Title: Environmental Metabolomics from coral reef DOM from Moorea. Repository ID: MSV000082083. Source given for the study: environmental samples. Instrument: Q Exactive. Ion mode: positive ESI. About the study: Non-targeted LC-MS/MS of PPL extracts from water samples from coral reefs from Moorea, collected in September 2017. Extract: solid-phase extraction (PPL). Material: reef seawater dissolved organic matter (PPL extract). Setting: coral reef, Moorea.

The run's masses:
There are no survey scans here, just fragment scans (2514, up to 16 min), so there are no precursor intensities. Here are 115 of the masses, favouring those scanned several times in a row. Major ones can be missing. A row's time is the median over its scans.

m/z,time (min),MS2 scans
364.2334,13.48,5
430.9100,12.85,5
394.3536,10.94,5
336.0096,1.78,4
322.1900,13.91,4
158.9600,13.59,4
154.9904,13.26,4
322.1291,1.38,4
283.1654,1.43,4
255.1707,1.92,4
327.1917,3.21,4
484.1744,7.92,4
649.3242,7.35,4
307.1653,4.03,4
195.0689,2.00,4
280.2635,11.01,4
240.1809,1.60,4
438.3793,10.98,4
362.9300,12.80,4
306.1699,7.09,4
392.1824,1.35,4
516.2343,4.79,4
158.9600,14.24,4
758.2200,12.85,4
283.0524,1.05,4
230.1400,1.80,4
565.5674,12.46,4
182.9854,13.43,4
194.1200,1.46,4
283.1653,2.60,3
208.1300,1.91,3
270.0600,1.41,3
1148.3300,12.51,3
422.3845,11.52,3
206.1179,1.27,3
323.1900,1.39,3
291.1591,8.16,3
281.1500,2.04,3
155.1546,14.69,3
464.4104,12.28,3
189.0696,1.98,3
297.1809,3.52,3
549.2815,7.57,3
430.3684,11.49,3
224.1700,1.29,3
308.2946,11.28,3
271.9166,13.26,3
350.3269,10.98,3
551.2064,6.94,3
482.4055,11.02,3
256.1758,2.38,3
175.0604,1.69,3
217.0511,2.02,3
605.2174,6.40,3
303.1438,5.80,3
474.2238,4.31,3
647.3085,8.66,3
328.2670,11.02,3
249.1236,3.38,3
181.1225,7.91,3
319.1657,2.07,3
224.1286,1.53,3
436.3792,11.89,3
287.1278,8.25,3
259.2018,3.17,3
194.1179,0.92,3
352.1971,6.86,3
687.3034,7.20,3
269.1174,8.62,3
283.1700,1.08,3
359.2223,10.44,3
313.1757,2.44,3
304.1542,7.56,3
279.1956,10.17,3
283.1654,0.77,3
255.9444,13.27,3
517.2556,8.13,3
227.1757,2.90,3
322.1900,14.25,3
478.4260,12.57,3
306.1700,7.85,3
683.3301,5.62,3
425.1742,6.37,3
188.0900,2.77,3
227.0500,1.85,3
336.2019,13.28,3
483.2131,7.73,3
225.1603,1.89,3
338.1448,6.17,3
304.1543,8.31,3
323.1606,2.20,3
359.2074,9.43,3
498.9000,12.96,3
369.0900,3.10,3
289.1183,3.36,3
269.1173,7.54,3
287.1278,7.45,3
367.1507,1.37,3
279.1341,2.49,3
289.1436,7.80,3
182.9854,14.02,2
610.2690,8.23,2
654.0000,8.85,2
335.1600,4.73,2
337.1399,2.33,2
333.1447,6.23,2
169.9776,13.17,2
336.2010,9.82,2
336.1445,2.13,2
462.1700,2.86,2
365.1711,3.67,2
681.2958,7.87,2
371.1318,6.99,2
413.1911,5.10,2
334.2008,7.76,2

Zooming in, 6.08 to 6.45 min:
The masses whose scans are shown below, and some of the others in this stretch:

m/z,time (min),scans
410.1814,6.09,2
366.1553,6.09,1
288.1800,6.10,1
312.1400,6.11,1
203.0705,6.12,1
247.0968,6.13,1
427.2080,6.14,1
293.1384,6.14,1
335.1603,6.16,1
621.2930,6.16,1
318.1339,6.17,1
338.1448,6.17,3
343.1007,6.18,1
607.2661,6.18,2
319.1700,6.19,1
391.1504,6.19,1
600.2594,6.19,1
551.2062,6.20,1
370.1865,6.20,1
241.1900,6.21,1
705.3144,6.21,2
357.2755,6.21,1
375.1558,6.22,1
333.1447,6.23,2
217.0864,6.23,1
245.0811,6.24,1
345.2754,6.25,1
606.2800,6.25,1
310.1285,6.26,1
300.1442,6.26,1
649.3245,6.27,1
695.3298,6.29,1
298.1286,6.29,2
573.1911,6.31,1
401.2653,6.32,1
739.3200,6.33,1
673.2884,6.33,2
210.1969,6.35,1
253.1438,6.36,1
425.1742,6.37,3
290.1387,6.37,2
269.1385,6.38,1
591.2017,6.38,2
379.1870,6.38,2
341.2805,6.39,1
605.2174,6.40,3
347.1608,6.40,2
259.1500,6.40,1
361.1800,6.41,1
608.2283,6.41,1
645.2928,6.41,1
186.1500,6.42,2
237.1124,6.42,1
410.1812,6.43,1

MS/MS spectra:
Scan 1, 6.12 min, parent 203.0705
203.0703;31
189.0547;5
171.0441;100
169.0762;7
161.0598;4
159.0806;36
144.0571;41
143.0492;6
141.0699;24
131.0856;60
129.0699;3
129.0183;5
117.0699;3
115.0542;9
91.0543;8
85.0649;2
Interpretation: The ion is C12H11O3+. Estimated probability 0.99.
Annotated peaks: 91.0543 C7H7+; 115.0542 C9H7+ (loss of C3H4O3); 131.0856 C10H11+ (loss of C2O3); 141.0699 C11H9+ (loss of CH2O3); 143.0492 C10H7O+ (loss of C2H4O2); 144.0571 C10H8O+•; 159.0806 C11H11O+ (loss of CO2); 171.0441 C11H7O2+ (loss of CH4O); 189.0547 C11H9O3+ (loss of CH2); 203.0703 C12H11O3+ precursor

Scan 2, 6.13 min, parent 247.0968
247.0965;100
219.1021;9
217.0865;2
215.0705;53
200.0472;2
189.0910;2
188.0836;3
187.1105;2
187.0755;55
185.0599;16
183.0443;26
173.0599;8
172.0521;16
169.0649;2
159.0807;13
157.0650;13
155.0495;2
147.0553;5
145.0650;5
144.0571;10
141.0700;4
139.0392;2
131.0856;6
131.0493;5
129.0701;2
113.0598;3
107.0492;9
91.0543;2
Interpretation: The ion is C14H15O4+. Estimated probability 1.00.
Annotated peaks: 107.0492 C7H7O+; 113.0598 C6H9O2+; 131.0493 C9H7O+; 131.0856 C10H11+; 139.0392 C7H7O3+; 141.0700 C11H9+; 144.0571 C10H8O+•; 145.0650 C10H9O+; 157.0650 C11H9O+ (loss of C3H6O3); 159.0807 C11H11O+ (loss of C3H4O3); 172.0521 C11H8O2+•; 173.0599 C11H9O2+ (loss of C3H6O2); 183.0443 C12H7O2+; 185.0599 C12H9O2+ (loss of C2H6O2); 187.0755 C12H11O2+ (loss of C2H4O2); 189.0910 C12H13O2+ (loss of C2H2O2); 215.0705 C13H11O3+ (loss of CH4O); 219.1021 C13H15O3+ (loss of CO); 247.0965 C14H15O4+ precursor

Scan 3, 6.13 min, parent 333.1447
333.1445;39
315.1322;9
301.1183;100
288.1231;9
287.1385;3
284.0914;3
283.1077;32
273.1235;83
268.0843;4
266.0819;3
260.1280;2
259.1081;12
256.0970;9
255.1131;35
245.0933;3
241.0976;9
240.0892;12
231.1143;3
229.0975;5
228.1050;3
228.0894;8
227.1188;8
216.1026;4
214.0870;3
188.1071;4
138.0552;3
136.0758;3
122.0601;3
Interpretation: Ion C17H21N2O5+, likely [M+H]+ of C17H20N2O5; structure open. Estimated probability 0.87.
Annotated peaks: 227.1188 C14H15N2O+; 229.0975 C13H13N2O2+; 240.0892 C14H12N2O2+•; 241.0976 C14H13N2O2+ (loss of C3H8O3); 255.1131 C15H15N2O2+ (loss of C2H6O3); 256.0970 C15H14NO3+ (loss of C2H7NO2); 259.1081 C14H15N2O3+ (loss of C3H6O2); 273.1235 C15H17N2O3+ (loss of C2H4O2); 283.1077 C16H15N2O3+; 288.1231 C16H18NO4+ (loss of CH3NO); 301.1183 C16H17N2O4+ (loss of CH4O); 333.1445 C17H21N2O5+ precursor

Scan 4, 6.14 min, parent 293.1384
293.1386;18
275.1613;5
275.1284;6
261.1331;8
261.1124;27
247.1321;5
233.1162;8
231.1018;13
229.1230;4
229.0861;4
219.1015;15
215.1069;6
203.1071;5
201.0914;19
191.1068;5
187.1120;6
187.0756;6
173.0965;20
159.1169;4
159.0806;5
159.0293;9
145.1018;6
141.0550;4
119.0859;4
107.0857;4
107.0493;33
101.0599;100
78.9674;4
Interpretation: The ion is C16H21O5+. Estimated probability 0.95.
Annotated peaks: 101.0599 C5H9O2+; 107.0493 C7H7O+; 107.0857 C8H11+; 119.0859 C9H11+; 141.0550 C7H9O3+; 145.1018 C11H13+; 159.0293 C6H7O5+; 159.0806 C11H11O+; 159.1169 C12H15+; 173.0965 C12H13O+; 187.0756 C12H11O2+; 187.1120 C13H15O+; 191.1068 C12H15O2+; 201.0914 C13H13O2+ (loss of C3H8O3); 203.1071 C13H15O2+ (loss of C3H6O3); 215.1069 C14H15O2+ (loss of C2H6O3); 219.1015 C13H15O3+ (loss of C3H6O2); 229.0861 C14H13O3+; 229.1230 C15H17O2+ (loss of CH2O2 + H2O); 231.1018 C14H15O3+ (loss of C2H6O2); 261.1124 C15H17O4+ (loss of CH4O); 275.1284 C16H19O4+ (loss of H2O); 293.1386 C16H21O5+ precursor

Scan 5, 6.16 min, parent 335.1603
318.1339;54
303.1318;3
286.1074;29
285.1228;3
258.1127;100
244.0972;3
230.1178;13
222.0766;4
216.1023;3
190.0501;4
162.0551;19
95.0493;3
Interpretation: The ion is C17H23N2O5+. Estimated probability 0.91.
Annotated peaks: 162.0551 C9H8NO2+; 222.0766 C11H12NO4+; 230.1178 C14H16NO2+; 258.1127 C15H16NO3+ (loss of C2H7NO2); 286.1074 C16H16NO4+; 318.1339 C17H20NO5+ (loss of NH3)

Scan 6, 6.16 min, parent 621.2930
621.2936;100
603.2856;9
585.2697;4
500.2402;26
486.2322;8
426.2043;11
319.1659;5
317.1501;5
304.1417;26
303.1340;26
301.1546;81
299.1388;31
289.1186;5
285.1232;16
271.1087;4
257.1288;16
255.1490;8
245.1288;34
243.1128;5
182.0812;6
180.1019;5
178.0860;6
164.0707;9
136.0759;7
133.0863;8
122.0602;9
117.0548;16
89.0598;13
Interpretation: Ion C33H41N4O8+, likely [M+H]+ of C33H40N4O8; structure open. Estimated probability 0.94. Class: Tetrapyrroles and derivatives.
Annotated peaks: 117.0548 C5H9O3+; 122.0602 C7H8NO+; 136.0759 C8H10NO+; 164.0707 C9H10NO2+; 178.0860 C10H12NO2+; 180.1019 C10H14NO2+; 182.0812 C9H12NO3+; 243.1128 C14H15N2O2+; 245.1288 C14H17N2O2+; 255.1490 C16H19N2O+; 257.1288 C15H17N2O2+; 271.1087 C15H15N2O3+; 285.1232 C16H17N2O3+; 289.1186 C15H17N2O4+; 299.1388 C17H19N2O3+; 301.1546 C17H21N2O3+; 303.1340 C16H19N2O4+; 304.1417 C16H20N2O4+•; 317.1501 C17H21N2O4+; 319.1659 C17H23N2O4+; 500.2402 C26H34N3O7+; 585.2697 C33H37N4O6+ (loss of 2 H2O); 621.2936 C33H41N4O8+ precursor

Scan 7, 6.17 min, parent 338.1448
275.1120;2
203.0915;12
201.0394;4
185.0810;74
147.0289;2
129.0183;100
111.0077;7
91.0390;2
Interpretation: Ion C13H24NO9+, likely [M+NH4]+ of C13H20O9; structure open. Estimated probability 0.99. Class: Carboxylic acids and derivatives.
Annotated peaks: 111.0077 C5H3O3+; 129.0183 C5H5O4+; 185.0810 C9H13O4+; 203.0915 C9H15O5+
Possible structures for C13H20O9 [M+NH4]+ (probability): CCCCOC(=O)CC(O)(CC(=O)OC(C)C(=O)O)C(=O)O (in silico) (0.10); CCOC(=O)CC(O)(CC(=O)OCC(=O)OC)C(=O)OCC (0.04); none of these (0.86)

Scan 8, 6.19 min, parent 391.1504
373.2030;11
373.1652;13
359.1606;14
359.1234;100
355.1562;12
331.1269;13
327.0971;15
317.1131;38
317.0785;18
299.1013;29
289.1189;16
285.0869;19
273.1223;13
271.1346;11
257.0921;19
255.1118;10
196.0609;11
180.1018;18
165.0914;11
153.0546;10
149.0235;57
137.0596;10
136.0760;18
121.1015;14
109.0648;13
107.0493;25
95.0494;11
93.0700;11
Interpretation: Best ion formula, uncertain: C19H23N2O7+. Estimated probability 0.55.
Annotated peaks: 93.0700 C7H9+; 95.0494 C6H7O+; 107.0493 C7H7O+; 109.0648 C7H9O+; 121.1015 C9H13+; 136.0760 C8H10NO+; 137.0596 C8H9O2+; 149.0235 C8H5O3+; 153.0546 C8H9O3+; 165.0914 C10H13O2+; 180.1018 C10H14NO2+; 196.0609 C9H10NO4+; 257.0921 C14H13N2O3+; 285.0869 C15H13N2O4+; 289.1189 C15H17N2O4+; 299.1013 C13H17NO7+•; 317.0785 C15H13N2O6+ (loss of C4H10O); 317.1131 C16H17N2O5+ (loss of C3H6O2); 327.0971 C17H15N2O5+; 359.1234 C18H19N2O6+ (loss of CH4O)
Possible structures for C19H22N2O7 [M+H]+ (probability): COC(=O)C1=C(C)N2CCOC2(C)C(C(=O)OC)C1c1cccc([N+](=O)[O-])c1 (0.13); none of these (0.87)

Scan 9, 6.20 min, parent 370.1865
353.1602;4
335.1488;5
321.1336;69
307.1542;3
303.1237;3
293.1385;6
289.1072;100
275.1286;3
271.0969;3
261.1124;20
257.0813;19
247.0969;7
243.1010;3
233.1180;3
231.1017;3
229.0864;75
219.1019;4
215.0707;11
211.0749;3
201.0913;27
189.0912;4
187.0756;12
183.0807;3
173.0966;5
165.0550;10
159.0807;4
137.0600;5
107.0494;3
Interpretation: Ion C18H28NO7+, likely [M+NH4]+ of C18H24O7; structure open. Estimated probability 0.99.
Annotated peaks: 137.0600 C8H9O2+; 159.0807 C11H11O+; 165.0550 C9H9O3+; 173.0966 C12H13O+; 187.0756 C12H11O2+; 189.0912 C12H13O2+; 201.0913 C13H13O2+; 257.0813 C15H13O4+; 261.1124 C15H17O4+; 289.1072 C16H17O5+; 293.1385 C16H21O5+ (loss of C2H7NO2); 321.1336 C17H21O6+; 335.1488 C18H23O6+ (loss of H2O + NH3)

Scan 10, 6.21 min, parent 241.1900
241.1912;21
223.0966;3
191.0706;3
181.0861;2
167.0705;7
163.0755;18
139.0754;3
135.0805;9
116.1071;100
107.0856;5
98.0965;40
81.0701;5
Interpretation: Ion C13H25N2O2+, likely [M+H]+ of C13H24N2O2; structure open. Estimated probability 0.90.
Annotated peaks: 81.0701 C6H9+; 98.0965 C6H12N+; 107.0856 C8H11+; 116.1071 C6H14NO+; 241.1912 C13H25N2O2+ precursor

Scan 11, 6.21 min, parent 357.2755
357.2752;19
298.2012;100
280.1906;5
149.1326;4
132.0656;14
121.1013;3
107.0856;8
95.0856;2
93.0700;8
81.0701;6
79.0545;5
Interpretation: Level 4: C19H36N2O4 | [M+H]+.
Annotated peaks: 79.0545 C6H7+; 81.0701 C6H9+; 93.0700 C7H9+; 107.0856 C8H11+; 132.0656 C5H10NO3+; 280.1906 C16H26NO3+; 298.2012 C16H28NO4+ (loss of C3H9N); 357.2752 C19H37N2O4+ precursor

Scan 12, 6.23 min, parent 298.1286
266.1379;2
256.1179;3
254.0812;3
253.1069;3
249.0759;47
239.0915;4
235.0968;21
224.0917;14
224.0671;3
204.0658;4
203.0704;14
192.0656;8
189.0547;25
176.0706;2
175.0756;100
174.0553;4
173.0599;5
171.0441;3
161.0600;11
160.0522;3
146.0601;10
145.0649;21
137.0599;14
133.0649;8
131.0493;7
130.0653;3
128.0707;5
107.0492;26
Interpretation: The ion is C14H20NO6+. Estimated probability 1.00.
Annotated peaks: 107.0492 C7H7O+; 131.0493 C9H7O+; 133.0649 C9H9O+; 137.0599 C8H9O2+; 145.0649 C10H9O+; 161.0600 C10H9O2+; 173.0599 C11H9O2+; 175.0756 C11H11O2+; 189.0547 C11H9O3+; 192.0656 C10H10NO3+; 203.0704 C12H11O3+; 224.0917 C11H14NO4+ (loss of C3H6O2); 235.0968 C13H15O4+ (loss of CH5NO2); 249.0759 C13H13O5+

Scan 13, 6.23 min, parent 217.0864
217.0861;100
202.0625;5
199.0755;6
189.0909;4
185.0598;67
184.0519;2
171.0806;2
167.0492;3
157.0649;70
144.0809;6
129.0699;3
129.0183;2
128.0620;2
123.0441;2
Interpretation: The ion is C13H13O3+. Estimated probability 1.00.
Annotated peaks: 157.0649 C11H9O+ (loss of C2H4O2); 167.0492 C12H7O+; 185.0598 C12H9O2+ (loss of CH4O); 189.0909 C12H13O2+ (loss of CO); 199.0755 C13H11O2+ (loss of H2O); 217.0861 C13H13O3+ precursor

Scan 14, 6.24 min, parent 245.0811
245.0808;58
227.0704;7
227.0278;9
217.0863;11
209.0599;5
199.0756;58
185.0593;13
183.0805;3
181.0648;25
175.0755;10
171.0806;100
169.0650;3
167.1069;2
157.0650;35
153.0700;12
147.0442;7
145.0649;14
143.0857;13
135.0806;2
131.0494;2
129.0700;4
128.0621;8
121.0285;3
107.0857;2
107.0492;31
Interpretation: The ion is C14H13O4+. Estimated probability 1.00.
Annotated peaks: 107.0492 C7H7O+; 129.0700 C10H9+; 143.0857 C11H11+; 145.0649 C10H9O+; 147.0442 C9H7O2+ (loss of C5H6O2); 153.0700 C12H9+ (loss of C2H4O4); 157.0650 C11H9O+ (loss of C3H4O3); 171.0806 C12H11O+ (loss of C2H2O3); 175.0755 C11H11O2+ (loss of C3H2O2); 181.0648 C13H9O+ (loss of CH2O2 + H2O); 185.0593 C12H9O2+ (loss of C2H4O2); 199.0756 C13H11O2+ (loss of CH2O2); 209.0599 C14H9O2+ (loss of 2 H2O); 217.0863 C13H13O3+ (loss of CO); 227.0704 C14H11O3+ (loss of H2O); 245.0808 C14H13O4+ precursor

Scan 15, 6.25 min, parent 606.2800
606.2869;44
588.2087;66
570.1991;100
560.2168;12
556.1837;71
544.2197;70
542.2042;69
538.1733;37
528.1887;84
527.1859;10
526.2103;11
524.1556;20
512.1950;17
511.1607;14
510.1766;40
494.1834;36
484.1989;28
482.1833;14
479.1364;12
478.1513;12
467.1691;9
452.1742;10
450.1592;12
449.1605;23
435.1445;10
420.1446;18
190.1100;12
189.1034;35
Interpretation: No confident formula. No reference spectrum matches.

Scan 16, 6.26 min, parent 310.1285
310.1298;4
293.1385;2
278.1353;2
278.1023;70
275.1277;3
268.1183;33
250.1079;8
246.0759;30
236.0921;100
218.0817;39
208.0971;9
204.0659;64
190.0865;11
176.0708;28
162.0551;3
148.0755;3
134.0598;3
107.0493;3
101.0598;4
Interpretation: Ion C15H20NO6+, likely [M+H]+ of C15H19NO6; structure open. Estimated probability 0.96.
Annotated peaks: 101.0598 C5H9O2+; 176.0708 C10H10NO2+; 190.0865 C11H12NO2+; 204.0659 C11H10NO3+; 208.0971 C11H14NO3+; 218.0817 C12H12NO3+ (loss of C3H8O3); 236.0921 C12H14NO4+ (loss of C3H6O2); 246.0759 C13H12NO4+; 250.1079 C13H16NO4+ (loss of C2H4O2); 268.1183 C13H18NO5+ (loss of C2H2O); 278.1023 C14H16NO5+ (loss of CH4O); 310.1298 C15H20NO6+ precursor

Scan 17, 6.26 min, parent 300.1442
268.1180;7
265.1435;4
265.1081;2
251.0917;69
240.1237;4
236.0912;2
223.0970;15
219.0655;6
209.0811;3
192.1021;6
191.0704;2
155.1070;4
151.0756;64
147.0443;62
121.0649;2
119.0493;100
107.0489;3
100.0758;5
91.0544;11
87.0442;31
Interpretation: The ion is C14H22NO6+. Estimated probability 0.99.
Annotated peaks: 87.0442 C4H7O2+; 91.0544 C7H7+; 119.0493 C8H7O+; 147.0443 C9H7O2+; 151.0756 C9H11O2+; 192.1021 C11H14NO2+; 219.0655 C12H11O4+; 223.0970 C12H15O4+ (loss of C2H7NO2); 251.0917 C13H15O5+; 268.1180 C13H18NO5+ (loss of CH4O)

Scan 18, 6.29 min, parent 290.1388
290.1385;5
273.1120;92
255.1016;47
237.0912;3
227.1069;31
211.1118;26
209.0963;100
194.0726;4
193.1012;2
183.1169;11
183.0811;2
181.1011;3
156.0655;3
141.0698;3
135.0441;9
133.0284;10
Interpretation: Ion C16H20NO4+, likely [M+NH4]+ of C16H16O4; structure open. Estimated probability 0.90.
Annotated peaks: 133.0284 C8H5O2+; 135.0441 C8H7O2+; 183.1169 C14H15+; 209.0963 C15H13O+; 211.1118 C15H15O+ (loss of CH5NO3); 227.1069 C15H15O2+ (loss of CH5NO2); 255.1016 C16H15O3+ (loss of H2O + NH3); 273.1120 C16H17O4+ (loss of NH3); 290.1385 C16H20NO4+ precursor

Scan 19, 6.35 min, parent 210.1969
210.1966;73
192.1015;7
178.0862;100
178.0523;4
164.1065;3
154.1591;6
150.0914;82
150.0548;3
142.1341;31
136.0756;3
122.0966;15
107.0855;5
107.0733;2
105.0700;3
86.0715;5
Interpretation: Best ion formula, uncertain: C12H24N3+. Another ion of the same compound would help confirm this. Much of the strong signal is not assigned to this ion.

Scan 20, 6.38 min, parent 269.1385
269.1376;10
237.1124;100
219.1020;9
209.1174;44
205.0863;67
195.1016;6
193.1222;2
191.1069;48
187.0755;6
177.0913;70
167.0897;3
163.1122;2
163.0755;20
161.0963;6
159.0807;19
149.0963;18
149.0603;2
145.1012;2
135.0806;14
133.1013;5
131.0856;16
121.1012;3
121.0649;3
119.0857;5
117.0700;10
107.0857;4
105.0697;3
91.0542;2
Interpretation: The ion is C14H21O5+. Estimated probability 1.00.
Annotated peaks: 107.0857 C8H11+; 117.0700 C9H9+; 119.0857 C9H11+; 131.0856 C10H11+; 133.1013 C10H13+; 135.0806 C9H11O+; 149.0963 C10H13O+; 159.0807 C11H11O+; 161.0963 C11H13O+; 163.0755 C10H11O2+; 177.0913 C11H13O2+ (loss of C3H8O3); 187.0755 C12H11O2+; 191.1069 C12H15O2+ (loss of C2H6O3); 195.1016 C11H15O3+ (loss of C3H6O2); 205.0863 C12H13O3+; 209.1174 C12H17O3+ (loss of C2H4O2); 219.1020 C13H15O3+; 237.1124 C13H17O4+ (loss of CH4O); 269.1376 C14H21O5+ precursor

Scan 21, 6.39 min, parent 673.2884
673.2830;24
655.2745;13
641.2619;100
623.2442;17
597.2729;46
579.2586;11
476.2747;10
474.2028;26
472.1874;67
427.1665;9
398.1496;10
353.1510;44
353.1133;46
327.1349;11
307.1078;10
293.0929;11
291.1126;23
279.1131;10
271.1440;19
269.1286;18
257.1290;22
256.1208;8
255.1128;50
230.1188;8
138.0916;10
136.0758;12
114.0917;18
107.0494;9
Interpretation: Neutral losses: CH4O to 641.2619. Fragments with one fitting formula: 138.0916 C8H12NO+, 136.0758 C8H10NO+, 114.0917 C6H12NO+, 107.0494 C7H7O+. Tentative formulas, best first: C36H41N4O9+, score 0.15. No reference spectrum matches.

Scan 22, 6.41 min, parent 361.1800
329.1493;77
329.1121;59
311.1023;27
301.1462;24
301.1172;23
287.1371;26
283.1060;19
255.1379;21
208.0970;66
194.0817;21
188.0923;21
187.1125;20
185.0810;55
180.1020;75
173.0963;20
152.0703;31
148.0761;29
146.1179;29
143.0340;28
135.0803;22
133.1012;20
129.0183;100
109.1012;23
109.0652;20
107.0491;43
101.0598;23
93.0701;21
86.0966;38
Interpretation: Fragments with one fitting formula: 146.1179 C7H16NO2+, 133.1012 C10H13+, 109.1012 C8H13+, 109.0652 C7H9O+, 107.0491 C7H7O+, 101.0598 C5H9O2+, 93.0701 C7H9+, 86.0966 C5H12N+. Often a marker: 86.0966 (leucine or isoleucine immonium); isomers are possible. No confident formula. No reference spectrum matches.

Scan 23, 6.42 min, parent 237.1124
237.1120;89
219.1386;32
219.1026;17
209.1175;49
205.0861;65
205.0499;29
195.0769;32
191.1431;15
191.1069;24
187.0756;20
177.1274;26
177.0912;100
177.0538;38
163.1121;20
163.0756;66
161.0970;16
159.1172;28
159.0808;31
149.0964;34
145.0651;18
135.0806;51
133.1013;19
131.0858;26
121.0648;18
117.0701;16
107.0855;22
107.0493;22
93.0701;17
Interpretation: The ion is C13H17O4+. Estimated probability 1.00.
Annotated peaks: 93.0701 C7H9+; 107.0493 C7H7O+; 107.0855 C8H11+; 117.0701 C9H9+; 121.0648 C8H9O+; 131.0858 C10H11+; 133.1013 C10H13+; 135.0806 C9H11O+; 145.0651 C10H9O+ (loss of C3H8O3); 149.0964 C10H13O+ (loss of C3H4O3); 159.0808 C11H11O+ (loss of C2H6O3); 159.1172 C12H15+ (loss of CH2O4); 161.0970 C11H13O+ (loss of C2H4O3); 163.0756 C10H11O2+ (loss of C3H6O2); 163.1121 C11H15O+ (loss of C2H2O3); 177.0912 C11H13O2+ (loss of C2H4O2); 187.0756 C12H11O2+; 191.1069 C12H15O2+ (loss of CH2O2); 205.0861 C12H13O3+ (loss of CH4O); 209.1175 C12H17O3+ (loss of CO); 219.1026 C13H15O3+ (loss of H2O); 237.1120 C13H17O4+ precursor

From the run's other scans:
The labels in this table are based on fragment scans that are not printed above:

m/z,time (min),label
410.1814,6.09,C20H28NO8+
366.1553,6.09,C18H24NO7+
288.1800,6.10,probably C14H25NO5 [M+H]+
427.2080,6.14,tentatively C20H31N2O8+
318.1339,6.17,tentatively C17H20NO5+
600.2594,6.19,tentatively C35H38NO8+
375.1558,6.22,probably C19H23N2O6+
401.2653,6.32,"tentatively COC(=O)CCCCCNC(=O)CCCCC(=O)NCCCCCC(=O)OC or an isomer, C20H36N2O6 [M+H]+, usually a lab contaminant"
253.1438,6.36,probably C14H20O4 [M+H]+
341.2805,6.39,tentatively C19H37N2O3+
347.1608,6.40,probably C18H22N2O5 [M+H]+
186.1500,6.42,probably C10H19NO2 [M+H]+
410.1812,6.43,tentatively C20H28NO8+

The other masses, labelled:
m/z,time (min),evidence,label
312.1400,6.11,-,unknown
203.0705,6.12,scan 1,C12H11O3+
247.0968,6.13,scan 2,C14H15O4+
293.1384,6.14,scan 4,C16H21O5+
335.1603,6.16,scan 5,C17H23N2O5+
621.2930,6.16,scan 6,probably C33H40N4O8 [M+H]+
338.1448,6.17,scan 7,probably C13H20O9 [M+NH4]+
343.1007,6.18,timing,probably [M+Na]+ of the molecule that gives 338.1448 (C13H20O9)
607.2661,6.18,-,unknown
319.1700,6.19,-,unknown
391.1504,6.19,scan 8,tentatively C19H23N2O7+
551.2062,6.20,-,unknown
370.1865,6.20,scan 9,probably C18H24O7 [M+NH4]+
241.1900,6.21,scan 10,probably C13H24N2O2 [M+H]+
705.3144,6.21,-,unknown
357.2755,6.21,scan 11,probably C19H36N2O4 [M+H]+
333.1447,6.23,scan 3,probably C17H20N2O5 [M+H]+
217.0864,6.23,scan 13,C13H13O3+
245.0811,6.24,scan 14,C14H13O4+
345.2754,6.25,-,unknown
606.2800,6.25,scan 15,unknown
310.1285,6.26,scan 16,probably C15H19NO6 [M+H]+
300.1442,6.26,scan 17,C14H22NO6+
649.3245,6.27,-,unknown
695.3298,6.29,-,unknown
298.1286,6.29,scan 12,C14H20NO6+
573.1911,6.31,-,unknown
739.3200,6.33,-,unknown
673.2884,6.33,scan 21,unknown
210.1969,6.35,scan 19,tentatively C12H24N3+ (the spectrum may be mixed)
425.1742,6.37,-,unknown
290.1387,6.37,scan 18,probably C16H16O4 [M+NH4]+
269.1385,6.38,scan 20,C14H21O5+
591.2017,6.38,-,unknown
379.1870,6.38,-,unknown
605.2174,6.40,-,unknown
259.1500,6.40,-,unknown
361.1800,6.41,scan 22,unknown
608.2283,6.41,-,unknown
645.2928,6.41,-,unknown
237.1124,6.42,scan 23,C13H17O4+

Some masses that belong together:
- At 6.17 min, 2 masses probably come from one molecule, C13H20O9: 338.1448 [M+NH4]+ and 343.1007 [M+Na]+.